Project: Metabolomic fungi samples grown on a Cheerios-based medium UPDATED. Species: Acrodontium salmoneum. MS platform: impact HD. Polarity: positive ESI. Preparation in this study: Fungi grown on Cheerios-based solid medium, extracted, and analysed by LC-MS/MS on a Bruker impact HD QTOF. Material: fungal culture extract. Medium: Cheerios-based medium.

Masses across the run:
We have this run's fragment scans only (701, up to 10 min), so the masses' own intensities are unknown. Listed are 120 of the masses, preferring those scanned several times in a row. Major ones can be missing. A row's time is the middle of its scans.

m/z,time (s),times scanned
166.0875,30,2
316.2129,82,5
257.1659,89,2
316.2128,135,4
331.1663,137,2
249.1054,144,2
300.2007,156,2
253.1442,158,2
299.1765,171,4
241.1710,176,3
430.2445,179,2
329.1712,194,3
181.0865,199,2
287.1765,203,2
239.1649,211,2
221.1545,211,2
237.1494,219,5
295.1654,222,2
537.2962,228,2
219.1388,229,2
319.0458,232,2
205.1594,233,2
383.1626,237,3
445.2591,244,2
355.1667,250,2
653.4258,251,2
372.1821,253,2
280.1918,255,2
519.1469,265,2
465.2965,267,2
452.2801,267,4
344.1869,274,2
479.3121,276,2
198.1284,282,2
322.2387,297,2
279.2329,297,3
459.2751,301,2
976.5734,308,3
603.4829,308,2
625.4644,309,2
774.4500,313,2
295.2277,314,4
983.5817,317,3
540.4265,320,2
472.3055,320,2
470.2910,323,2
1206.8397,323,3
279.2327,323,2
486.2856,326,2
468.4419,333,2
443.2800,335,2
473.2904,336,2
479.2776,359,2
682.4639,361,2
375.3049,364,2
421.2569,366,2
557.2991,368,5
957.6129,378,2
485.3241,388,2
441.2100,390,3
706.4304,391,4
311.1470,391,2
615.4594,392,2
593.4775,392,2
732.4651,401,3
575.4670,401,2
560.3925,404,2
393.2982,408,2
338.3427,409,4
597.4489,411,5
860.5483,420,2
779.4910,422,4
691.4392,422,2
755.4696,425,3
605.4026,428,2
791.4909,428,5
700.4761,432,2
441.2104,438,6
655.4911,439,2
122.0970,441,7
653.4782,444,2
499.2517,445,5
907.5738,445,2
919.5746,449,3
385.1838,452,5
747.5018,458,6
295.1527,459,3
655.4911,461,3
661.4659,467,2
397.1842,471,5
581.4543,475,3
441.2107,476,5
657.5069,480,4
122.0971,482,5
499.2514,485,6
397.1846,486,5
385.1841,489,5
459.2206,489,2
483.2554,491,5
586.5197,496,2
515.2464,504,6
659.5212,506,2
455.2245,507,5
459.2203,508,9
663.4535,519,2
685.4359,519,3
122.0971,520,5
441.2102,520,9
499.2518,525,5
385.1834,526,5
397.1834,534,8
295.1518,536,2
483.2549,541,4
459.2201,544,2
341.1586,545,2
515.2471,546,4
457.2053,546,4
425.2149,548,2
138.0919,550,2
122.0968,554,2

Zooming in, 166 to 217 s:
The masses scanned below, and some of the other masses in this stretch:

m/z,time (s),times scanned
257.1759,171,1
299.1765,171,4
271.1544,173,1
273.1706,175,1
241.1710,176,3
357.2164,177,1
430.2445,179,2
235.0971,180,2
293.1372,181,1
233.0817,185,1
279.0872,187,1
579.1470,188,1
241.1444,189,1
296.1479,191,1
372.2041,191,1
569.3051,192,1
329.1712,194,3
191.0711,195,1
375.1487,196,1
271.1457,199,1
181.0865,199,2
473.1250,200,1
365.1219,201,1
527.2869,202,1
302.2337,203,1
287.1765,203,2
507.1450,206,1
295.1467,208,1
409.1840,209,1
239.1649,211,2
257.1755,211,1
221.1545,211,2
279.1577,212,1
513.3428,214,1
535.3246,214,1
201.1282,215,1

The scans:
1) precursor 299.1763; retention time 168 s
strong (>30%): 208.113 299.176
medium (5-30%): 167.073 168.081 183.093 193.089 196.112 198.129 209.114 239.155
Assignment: Putatively Roquefortine A (C18H22N2O2, [M+H]+): CC(=O)OC1C(C)CN(C)C2Cc3c[nH]c4cccc(c34)C12 Regioisomers cannot be ruled out by MS2.
Assigned peaks: 299.176 precursor; 239.155 C16H19N2+ from *C1C(C)CN(C)C2Cc3c[nH]c4cccc(c34)C12; 208.113 C15H14N+; 198.129 C14H16N+; 196.112 C14H14N+; 193.089 C14H11N+•; 183.093 C12H11N2+; 168.081 C12H10N+; 167.073 C12H9N+•

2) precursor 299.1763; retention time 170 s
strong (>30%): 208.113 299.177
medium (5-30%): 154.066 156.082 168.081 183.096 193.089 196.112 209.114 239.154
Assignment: Putatively Roquefortine A (C18H22N2O2, [M+H]+): CC(=O)OC1C(C)CN(C)C2Cc3c[nH]c4cccc(c34)C12. Class: Ergoline and derivatives.
Assigned peaks: 299.177 precursor; 239.154 C16H19N2+ from *C1C(C)CN(C)C2Cc3c[nH]c4cccc(c34)C12; 208.113 C15H14N+; 196.112 C14H14N+; 193.089 C14H11N+•; 168.081 C12H10N+; 156.082 C11H10N+; 154.066 C11H8N+

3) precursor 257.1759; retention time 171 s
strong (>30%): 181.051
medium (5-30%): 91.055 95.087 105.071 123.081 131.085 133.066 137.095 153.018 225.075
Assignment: Small ions: 95.087 C7H11+. Formula: undetermined. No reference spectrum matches.

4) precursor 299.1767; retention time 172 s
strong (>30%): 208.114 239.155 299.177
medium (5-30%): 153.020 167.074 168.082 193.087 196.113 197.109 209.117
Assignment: Composition C18H23N2O2+; not identified further. Estimated probability 1.00. Likely class: Ergoline and derivatives.
Assigned peaks: 299.177 precursor; 239.155 C16H19N2+; 208.114 C15H14N+; 196.113 C14H14N+; 168.082 C12H10N+; 167.074 C12H9N+•

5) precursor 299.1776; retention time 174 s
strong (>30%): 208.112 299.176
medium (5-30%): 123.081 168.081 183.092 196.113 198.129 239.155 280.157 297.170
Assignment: Tentative composition C18H23N2O2+.

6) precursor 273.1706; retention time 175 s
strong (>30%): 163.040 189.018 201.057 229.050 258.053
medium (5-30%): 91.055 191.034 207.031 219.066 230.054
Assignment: Tentative composition C14H25O5+. Some main peaks are unassigned, so the spectrum may be mixed.

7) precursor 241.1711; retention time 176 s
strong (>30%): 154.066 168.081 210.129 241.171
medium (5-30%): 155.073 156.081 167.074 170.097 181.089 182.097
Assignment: Neutral formula C16H20N2 ([M+H]+); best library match Festuclavine, SMILES CC1CC2c3cccc4[nH]cc(c34)CC2N(C)C1. Belongs to Ergoline and derivatives.
Assigned peaks: 241.171 precursor; 210.129 C15H16N+; 182.097 C13H12N+; 181.089 C13H11N+•; 170.097 C12H12N+; 168.081 C12H10N+; 167.074 C12H9N+•; 156.081 C11H10N+; 155.073 C11H9N+•; 154.066 C11H8N+

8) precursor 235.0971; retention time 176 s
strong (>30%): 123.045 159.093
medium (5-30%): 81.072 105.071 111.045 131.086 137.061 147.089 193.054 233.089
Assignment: Composition C13H15O4+; not identified further. Estimated probability 0.92.
Assigned peaks: 131.086 C10H11+; 111.045 C6H7O2+; 105.071 C8H9+

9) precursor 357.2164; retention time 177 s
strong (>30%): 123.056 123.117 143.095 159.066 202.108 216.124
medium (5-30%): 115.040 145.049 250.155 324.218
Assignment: Reads as magnesium adduct ion (MgC17H34N2O2Cl+). Estimated probability 0.51.

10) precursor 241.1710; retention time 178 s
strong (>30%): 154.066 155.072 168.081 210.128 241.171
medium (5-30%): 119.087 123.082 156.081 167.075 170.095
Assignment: Precursor loses CH5N to 210.128. Ranked ion formulas (unconfirmed): C16H21N2+, score 0.38. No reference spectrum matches.

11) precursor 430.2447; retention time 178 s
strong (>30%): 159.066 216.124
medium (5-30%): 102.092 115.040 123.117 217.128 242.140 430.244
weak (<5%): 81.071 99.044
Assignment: [M+H]+ of C21H35NO8, probably COC(=O)CCC(=O)OCCN1C(C)(C)CC(OC(=O)CCC(=O)OC)CC1(C)C. Estimated probability 0.78. Likely class: Carboxylic acids and derivatives.
Candidates for C21H35NO8 [M+H]+, with the chance of each: COC(=O)CCC(=O)OCCN1C(C)(C)CC(OC(=O)CCC(=O)OC)CC1(C)C: 0.78; not listed: 0.22
Assigned peaks: 430.244 precursor; 242.140 C12H20NO4+; 216.124 C10H18NO4+; 159.066 C7H11O4+ from *CCOC(=O)CCC(=O)OC; 123.117 C9H15+; 115.040 C5H7O3+ from *C(=O)CCC(=O)OC; 102.092 C5H12NO+; 99.044 C5H7O2+

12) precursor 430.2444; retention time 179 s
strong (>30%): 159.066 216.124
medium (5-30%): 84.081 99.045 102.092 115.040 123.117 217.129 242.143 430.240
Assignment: [M+H]+ of C21H35NO8, probably COC(=O)CCC(=O)OCCN1C(C)(C)CC(OC(=O)CCC(=O)OC)CC1(C)C. Estimated probability 0.77. Likely class: Carboxylic acids and derivatives.
Candidates for C21H35NO8 [M+H]+, with the chance of each: COC(=O)CCC(=O)OCCN1C(C)(C)CC(OC(=O)CCC(=O)OC)CC1(C)C: 0.77; not listed: 0.23
Assigned peaks: 216.124 C10H18NO4+; 159.066 C7H11O4+ from *CCOC(=O)CCC(=O)OC; 123.117 C9H15+; 115.040 C5H7O3+ from *C(=O)CCC(=O)OC; 102.092 C5H12NO+; 99.045 C5H7O2+; 84.081 C5H10N+ tetrahydropyridinium (piperidine type)

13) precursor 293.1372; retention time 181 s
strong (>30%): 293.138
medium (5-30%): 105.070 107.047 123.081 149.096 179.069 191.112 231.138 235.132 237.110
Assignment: Tentative composition C14H22NaO5+. This ion alone may not settle the call. Estimated probability 0.86.
Assigned peaks: 293.138 precursor; 237.110 C11H18NaO4+; 235.132 C12H20NaO3+; 231.138 C13H20NaO2+; 179.069 C8H12NaO3+; 149.096 C10H13O+; 107.047 C5H8NaO+; 105.070 C8H9+

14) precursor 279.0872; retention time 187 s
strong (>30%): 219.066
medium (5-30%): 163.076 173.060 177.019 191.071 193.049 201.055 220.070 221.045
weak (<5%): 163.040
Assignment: [M+H]+ of C14H14O6; a weak lead is Citreoisocoumarin, CC(=O)CC(O)Cc1cc2cc(O)cc(O)c2c(=O)o1 or something close to it. Estimated probability 0.52. Likely class: Isocoumarins and derivatives.
Candidates for C14H14O6 [M+H]+, with the chance of each: Citreoisocoumarin, CC(=O)CC(O)Cc1cc2cc(O)cc(O)c2c(=O)o1: 0.35; not listed: 0.65
Assigned peaks: 221.045 C11H9O5+; 219.066 C12H11O4+; 201.055 C12H9O3+; 191.071 C11H11O3+; 177.019 C9H5O4+; 173.060 C11H9O2+; 163.076 C10H11O2+; 163.040 C9H7O3+

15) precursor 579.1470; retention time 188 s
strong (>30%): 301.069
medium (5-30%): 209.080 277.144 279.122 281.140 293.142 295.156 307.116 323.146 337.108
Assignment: Comes out with scan 14, and together they fit one molecule, C14H14O6, as [M+H]+ there and [2M+Na]+ here. So this ion is probably C28H28NaO12+.
Assigned peaks: 337.108 C20H17O5+; 307.116 C14H20NaO6+; 301.069 C14H14NaO6+; 295.156 C16H23O5+; 281.140 C15H21O5+; 279.122 C13H20NaO5+; 277.144 C16H21O4+; 209.080 C9H14NaO4+

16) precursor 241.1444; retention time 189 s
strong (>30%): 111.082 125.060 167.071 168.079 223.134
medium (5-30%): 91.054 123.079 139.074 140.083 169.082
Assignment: Composition C13H21O4+; not identified further. Estimated probability 0.97.
Assigned peaks: 223.134 C13H19O3+; 168.079 C9H12O3+•; 167.071 C9H11O3+; 125.060 C7H9O2+; 111.082 C7H11O+; 91.054 C7H7+

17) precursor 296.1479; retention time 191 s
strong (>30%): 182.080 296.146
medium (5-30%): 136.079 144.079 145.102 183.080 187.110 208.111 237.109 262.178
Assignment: Tentative composition C13H23NNaO5+. Estimated probability 0.58.
Assigned peaks: 296.146 precursor; 187.110 C11H16NaO+; 182.080 C7H13NNaO3+; 145.102 C11H13+; 144.079 C8H11NNa+

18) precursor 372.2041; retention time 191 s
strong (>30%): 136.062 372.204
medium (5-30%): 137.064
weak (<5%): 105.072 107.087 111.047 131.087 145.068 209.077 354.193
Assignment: Tentative composition C19H26N5O3+. Estimated probability 0.55.
Assigned peaks: 372.204 precursor; 354.193 C19H24N5O2+; 136.062 C5H6N5+

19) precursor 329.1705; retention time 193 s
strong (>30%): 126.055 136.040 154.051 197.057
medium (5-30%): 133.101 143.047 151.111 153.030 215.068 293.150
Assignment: Tentative composition C15H25N2O6+. Estimated probability 0.53.
Assigned peaks: 293.150 C15H21N2O4+; 215.068 C8H11N2O5+; 197.057 C8H9N2O4+; 154.051 C7H8NO3+; 153.030 C6H5N2O3+; 143.047 C5H7N2O3+; 136.040 C7H6NO2+; 133.101 C10H13+; 126.055 C6H8NO2+

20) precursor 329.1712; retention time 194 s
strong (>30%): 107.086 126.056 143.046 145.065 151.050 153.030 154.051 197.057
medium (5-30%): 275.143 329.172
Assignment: Tentative composition C15H25N2O6+. Estimated probability 0.53.
Assigned peaks: 329.172 precursor; 197.057 C8H9N2O4+; 154.051 C7H8NO3+; 153.030 C6H5N2O3+; 151.050 C7H7N2O2+; 145.065 C10H9O+; 143.046 C5H7N2O3+; 126.056 C6H8NO2+; 107.086 C8H11+

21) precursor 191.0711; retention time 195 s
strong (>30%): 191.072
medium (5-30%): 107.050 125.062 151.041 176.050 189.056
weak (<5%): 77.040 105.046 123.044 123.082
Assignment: Composition C11H11O3+; not identified further. This ion alone may not settle the call. Estimated probability 0.92.
Assigned peaks: 191.072 precursor; 151.041 C8H7O3+; 107.050 C7H7O+; 77.040 C6H5+

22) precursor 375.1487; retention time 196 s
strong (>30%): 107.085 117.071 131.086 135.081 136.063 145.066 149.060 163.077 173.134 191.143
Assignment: Small ions: 173.134 C13H17+, 131.086 C10H11+, 117.071 C9H9+. Formula: undetermined. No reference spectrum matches.

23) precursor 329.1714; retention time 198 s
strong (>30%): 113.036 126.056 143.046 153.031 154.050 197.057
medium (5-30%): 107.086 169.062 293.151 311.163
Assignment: Tentative composition C15H25N2O6+. Estimated probability 0.53.
Assigned peaks: 311.163 C15H23N2O5+; 293.151 C15H21N2O4+; 197.057 C8H9N2O4+; 169.062 C7H9N2O3+; 154.050 C7H8NO3+; 153.031 C6H5N2O3+; 143.046 C5H7N2O3+; 126.056 C6H8NO2+; 113.036 C4H5N2O2+; 107.086 C8H11+

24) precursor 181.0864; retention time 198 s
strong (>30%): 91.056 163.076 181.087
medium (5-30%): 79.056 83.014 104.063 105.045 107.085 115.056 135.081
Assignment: C10H13O3+; most likely C10H12O3 as [M+H]+. No structure assigned. Estimated probability 0.94.
Candidates for C10H12O3 [M+H]+, with the chance of each: desmethylnectriapyrone, CC=C(C)c1cc(O)c(C)c(=O)o1: 0.21; 6-ethyl-2,4-dihydroxy-3-methylbenzaldehyde, CCc1cc(O)c(C)c(O)c1C=O: 0.05; not listed: 0.74
Assigned peaks: 181.087 precursor; 163.076 C10H11O2+; 135.081 C9H11O+; 115.056 C9H7+; 107.085 C8H11+; 104.063 C8H8+•; 91.056 C7H7+; 83.014 C4H3O2+; 79.056 C6H7+

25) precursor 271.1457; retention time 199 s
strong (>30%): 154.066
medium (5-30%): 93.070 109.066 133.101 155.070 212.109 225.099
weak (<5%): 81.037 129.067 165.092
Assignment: Tentatively Quinolactacin A, CCC(C)C1N=C(O)c2c1n(C)c1ccccc1c2=O (C16H18N2O2, [M+H]+). This scan alone may not settle the call. Estimated probability 0.64.
Candidates for C16H18N2O2 [M+H]+, with the chance of each: Quinolactacin A, CCC(C)C1N=C(O)c2c1n(C)c1ccccc1c2=O: 0.64; not listed: 0.36
Assigned peaks: 165.092 C10H13O2+; 154.066 C11H8N+; 133.101 C10H13+; 129.067 C5H9N2O2+; 109.066 C7H9O+; 93.070 C7H9+

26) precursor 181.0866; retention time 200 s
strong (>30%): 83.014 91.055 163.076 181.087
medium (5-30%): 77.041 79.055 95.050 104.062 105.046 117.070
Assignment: C10H13O3+; most likely C10H12O3 as [M+H]+. No structure assigned. Estimated probability 0.94.
Candidates for C10H12O3 [M+H]+, with the chance of each: desmethylnectriapyrone, CC=C(C)c1cc(O)c(C)c(=O)o1: 0.21; 6-ethyl-2,4-dihydroxy-3-methylbenzaldehyde, CCc1cc(O)c(C)c(O)c1C=O: 0.05; not listed: 0.74
Assigned peaks: 181.087 precursor; 163.076 C10H11O2+; 117.070 C9H9+; 104.062 C8H8+•; 95.050 C6H7O+; 91.055 C7H7+; 83.014 C4H3O2+; 79.055 C6H7+

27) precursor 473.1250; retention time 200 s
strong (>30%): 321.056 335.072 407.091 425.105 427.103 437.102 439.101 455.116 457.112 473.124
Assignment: Formula only (level 4): ion C21H14FN10O3+; adduct uncertain.
Assigned peaks: 473.124 precursor; 455.116 C21H12FN10O2+; 439.101 C20H11N10O3+; 437.102 C21H10FN10O+; 427.103 C19H11N10O3+; 425.105 C20H10FN10O+

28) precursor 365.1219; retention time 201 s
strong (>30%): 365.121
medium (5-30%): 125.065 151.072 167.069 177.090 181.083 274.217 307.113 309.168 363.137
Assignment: Tentative composition C16H22NaO8+.

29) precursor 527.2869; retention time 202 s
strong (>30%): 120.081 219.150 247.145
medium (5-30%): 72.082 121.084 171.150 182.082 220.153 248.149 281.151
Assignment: [M+H]+ of C28H38N4O6; a weak lead is Bilaid B, CC(C)C(NC(=O)C(N)Cc1ccccc1)C(=O)NC(C(=O)NC(Cc1ccc(O)cc1)C(=O)O)C(C)C or something close to it. Estimated probability 0.64. Likely class: Carboxylic acids and derivatives.
Assigned peaks: 281.151 C14H21N2O4+; 247.145 C14H19N2O2+; 219.150 C13H19N2O+; 182.082 C9H12NO3+; 171.150 C9H19N2O+; 120.081 C8H10N+; 72.082 C4H10N+

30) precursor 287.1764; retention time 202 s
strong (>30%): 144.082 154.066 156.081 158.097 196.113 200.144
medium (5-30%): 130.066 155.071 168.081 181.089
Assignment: C17H23N2O2+; most likely C17H22N2O2 as [M+H]+. No structure assigned. Estimated probability 1.00.
Candidates for C17H22N2O2 [M+H]+, with the chance of each: CNC(Cc1c[nH]c2cccc(CC=C(C)C)c12)C(=O)O: 0.13; CC(C)CC1c2[nH]c3ccccc3c2CC(C(=O)O)N1C (in silico): 0.07; not listed: 0.80
Assigned peaks: 200.144 C14H18N+; 196.113 C14H14N+; 181.089 C13H11N+•; 168.081 C12H10N+; 158.097 C11H12N+; 156.081 C11H10N+; 154.066 C11H8N+; 144.082 C10H10N+; 130.066 C9H8N+

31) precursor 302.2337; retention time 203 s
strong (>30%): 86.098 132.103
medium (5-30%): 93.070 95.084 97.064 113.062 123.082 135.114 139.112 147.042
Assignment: C16H32NO4+; most likely C16H31NO4 as [M+H]+. No structure assigned. Estimated probability 0.72. Likely class: Carboxylic acids and derivatives.
Assigned peaks: 139.112 C9H15O+; 132.103 C6H14NO2+; 93.070 C7H9+; 86.098 C5H12N+

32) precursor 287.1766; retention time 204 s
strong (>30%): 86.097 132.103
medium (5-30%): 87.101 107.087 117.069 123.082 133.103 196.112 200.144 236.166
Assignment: Tentative composition C17H23N2O2+. Estimated probability 0.57.
Assigned peaks: 200.144 C14H18N+; 196.112 C14H14N+; 133.103 C10H13+; 132.103 C6H14NO2+; 86.097 C5H12N+

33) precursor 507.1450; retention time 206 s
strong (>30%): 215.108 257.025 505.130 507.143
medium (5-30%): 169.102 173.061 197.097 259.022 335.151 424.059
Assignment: Small ions: 169.102 C13H13+. Formula: undetermined. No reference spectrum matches.

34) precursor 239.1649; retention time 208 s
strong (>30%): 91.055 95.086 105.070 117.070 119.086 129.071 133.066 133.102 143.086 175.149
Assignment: C14H23O3+; most likely C14H22O3 as [M+H]+. No structure assigned. Estimated probability 0.75.
Assigned peaks: 175.149 C13H19+; 143.086 C11H11+; 133.102 C10H13+; 129.071 C10H9+; 119.086 C9H11+; 117.070 C9H9+; 105.070 C8H9+; 95.086 C7H11+; 91.055 C7H7+

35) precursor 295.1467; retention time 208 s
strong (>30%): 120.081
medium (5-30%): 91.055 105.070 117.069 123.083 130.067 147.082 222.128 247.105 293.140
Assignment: Small ions: 120.081 C8H10N+, 105.070 C8H9+, 91.055 C7H7+. Possible markers: 120.081 (phenylalanine immonium), 91.055 (benzyl or tropylium). Formula: undetermined. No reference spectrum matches.

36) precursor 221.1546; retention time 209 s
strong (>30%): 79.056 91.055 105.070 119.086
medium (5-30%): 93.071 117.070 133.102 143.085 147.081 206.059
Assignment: Composition C14H21O2+; not identified further. Estimated probability 1.00.
Candidates for C14H20O2 [M+H]+, with the chance of each: C=C1CCC=C(C)CCC2CC(=O)OCC12: 0.11; C=C1CCCC2(C)CC3OC(=O)CC3CC12: 0.06; not listed: 0.83
Assigned peaks: 147.081 C10H11O+; 133.102 C10H13+; 119.086 C9H11+; 117.070 C9H9+; 105.070 C8H9+; 93.071 C7H9+; 91.055 C7H7+

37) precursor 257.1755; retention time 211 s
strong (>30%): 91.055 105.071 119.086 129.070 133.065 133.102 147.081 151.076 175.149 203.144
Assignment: C14H25O4+; most likely C14H24O4 as [M+H]+. No structure assigned. Estimated probability 0.97.
Assigned peaks: 203.144 C14H19O+; 175.149 C13H19+; 133.102 C10H13+; 133.065 C9H9O+; 129.070 C10H9+; 119.086 C9H11+; 105.071 C8H9+; 91.055 C7H7+

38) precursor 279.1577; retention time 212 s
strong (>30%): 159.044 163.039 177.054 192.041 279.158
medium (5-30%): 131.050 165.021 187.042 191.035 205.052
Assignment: Comes out with scan 37, and the two masses fit one molecule, C14H24O4, as [M+H]+ there and [M+Na]+ here. So this ion is probably C14H24NaO4+.

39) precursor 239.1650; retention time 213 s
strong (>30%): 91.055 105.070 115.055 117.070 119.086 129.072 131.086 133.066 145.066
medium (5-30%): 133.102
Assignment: C14H23O3+; most likely C14H22O3 as [M+H]+. No structure assigned. Estimated probability 0.92.
Assigned peaks: 133.102 C10H13+; 131.086 C10H11+; 119.086 C9H11+; 117.070 C9H9+; 115.055 C9H7+; 105.070 C8H9+; 91.055 C7H7+

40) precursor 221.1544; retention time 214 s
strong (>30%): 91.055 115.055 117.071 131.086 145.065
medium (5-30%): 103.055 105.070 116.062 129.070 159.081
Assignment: Appears at about the same time as scan 37, and the two masses fit one molecule, C14H24O4, as [M+H]+ there and [M+H-2H2O]+ here. The ion is then C14H21O2+.
Assigned peaks: 159.081 C11H11O+; 131.086 C10H11+; 117.071 C9H9+; 116.062 C9H8+•; 115.055 C9H7+; 105.070 C8H9+; 103.055 C8H7+; 91.055 C7H7+

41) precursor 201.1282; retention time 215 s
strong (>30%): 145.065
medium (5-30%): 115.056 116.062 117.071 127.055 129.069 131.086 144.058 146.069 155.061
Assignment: C14H17O+; most likely C14H16O as [M+H]+. No structure assigned. Estimated probability 0.97. Likely class: Naphthalenes.
Candidates for C14H16O [M+H]+, with the chance of each: 2-Isobutoxynaphthalene, CC(C)COc1ccc2ccccc2c1: 0.22; 2-butoxynaphthalene, CCCCOc1ccc2ccccc2c1: 0.08; 1-butoxynaphthalene, CCCCOc1cccc2ccccc12: 0.04; not listed: 0.66
Assigned peaks: 145.065 C10H9O+; 144.058 C10H8O+•; 131.086 C10H11+; 127.055 C10H7+; 117.071 C9H9+

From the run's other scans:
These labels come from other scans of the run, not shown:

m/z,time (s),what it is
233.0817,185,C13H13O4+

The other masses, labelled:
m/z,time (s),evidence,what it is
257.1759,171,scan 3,unknown
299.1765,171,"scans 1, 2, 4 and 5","putatively Roquefortine A, C18H22N2O2 [M+H]+"
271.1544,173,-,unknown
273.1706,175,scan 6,tentatively C14H25O5+ (the spectrum may be mixed)
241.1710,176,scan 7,"putatively Festuclavine, C16H20N2 [M+H]+"
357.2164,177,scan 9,probably a magnesium adduct ion
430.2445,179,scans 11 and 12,"likely COC(=O)CCC(=O)OCCN1C(C)(C)CC(OC(=O)CCC(=O)OC)CC1(C)C, C21H35NO8 [M+H]+, usually a lab contaminant"
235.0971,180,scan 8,C13H15O4+
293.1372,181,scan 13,tentatively C14H22NaO5+
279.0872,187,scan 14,"tentatively Citreoisocoumarin or an isomer, C14H14O6 [M+H]+"
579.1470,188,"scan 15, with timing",probably [2M+Na]+ of the molecule that gives 279.0872 (tentatively Citreoisocoumarin or an isomer)
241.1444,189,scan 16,C13H21O4+
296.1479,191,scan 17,tentatively C13H23NNaO5+
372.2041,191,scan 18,tentatively C19H26N5O3+
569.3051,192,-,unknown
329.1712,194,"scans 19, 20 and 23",tentatively C15H25N2O6+
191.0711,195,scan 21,probably C11H11O3+
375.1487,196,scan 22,unknown
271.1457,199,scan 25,"tentatively Quinolactacin A, C16H18N2O2 [M+H]+"
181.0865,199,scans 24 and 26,probably C10H12O3 [M+H]+
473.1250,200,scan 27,C21H14FN10O3+
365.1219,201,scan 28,tentatively C16H22NaO8+
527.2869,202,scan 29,"tentatively Bilaid B or an isomer, C28H38N4O6 [M+H]+"
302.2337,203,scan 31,probably C16H31NO4 [M+H]+
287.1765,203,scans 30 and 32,probably C17H22N2O2 [M+H]+
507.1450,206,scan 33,unknown
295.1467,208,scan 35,unknown
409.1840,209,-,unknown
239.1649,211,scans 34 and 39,probably C14H22O3 [M+H]+
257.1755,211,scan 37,probably C14H24O4 [M+H]+
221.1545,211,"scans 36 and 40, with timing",probably [M+H-2H2O]+ of the molecule that gives 257.1755 (C14H24O4)
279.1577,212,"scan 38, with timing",probably [M+Na]+ of the molecule that gives 257.1755 (C14H24O4)
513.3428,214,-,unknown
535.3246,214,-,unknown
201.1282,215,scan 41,probably C14H16O [M+H]+

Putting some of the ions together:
- At 187 s, 2 masses probably come from one molecule, tentatively Citreoisocoumarin or an isomer (C14H14O6): 279.0872 [M+H]+ and 579.1470 [2M+Na]+.
- At 211 s, 3 masses probably come from one molecule, C14H24O4: 257.1755 [M+H]+, 279.1577 [M+Na]+ and 221.1545 [M+H-2H2O]+.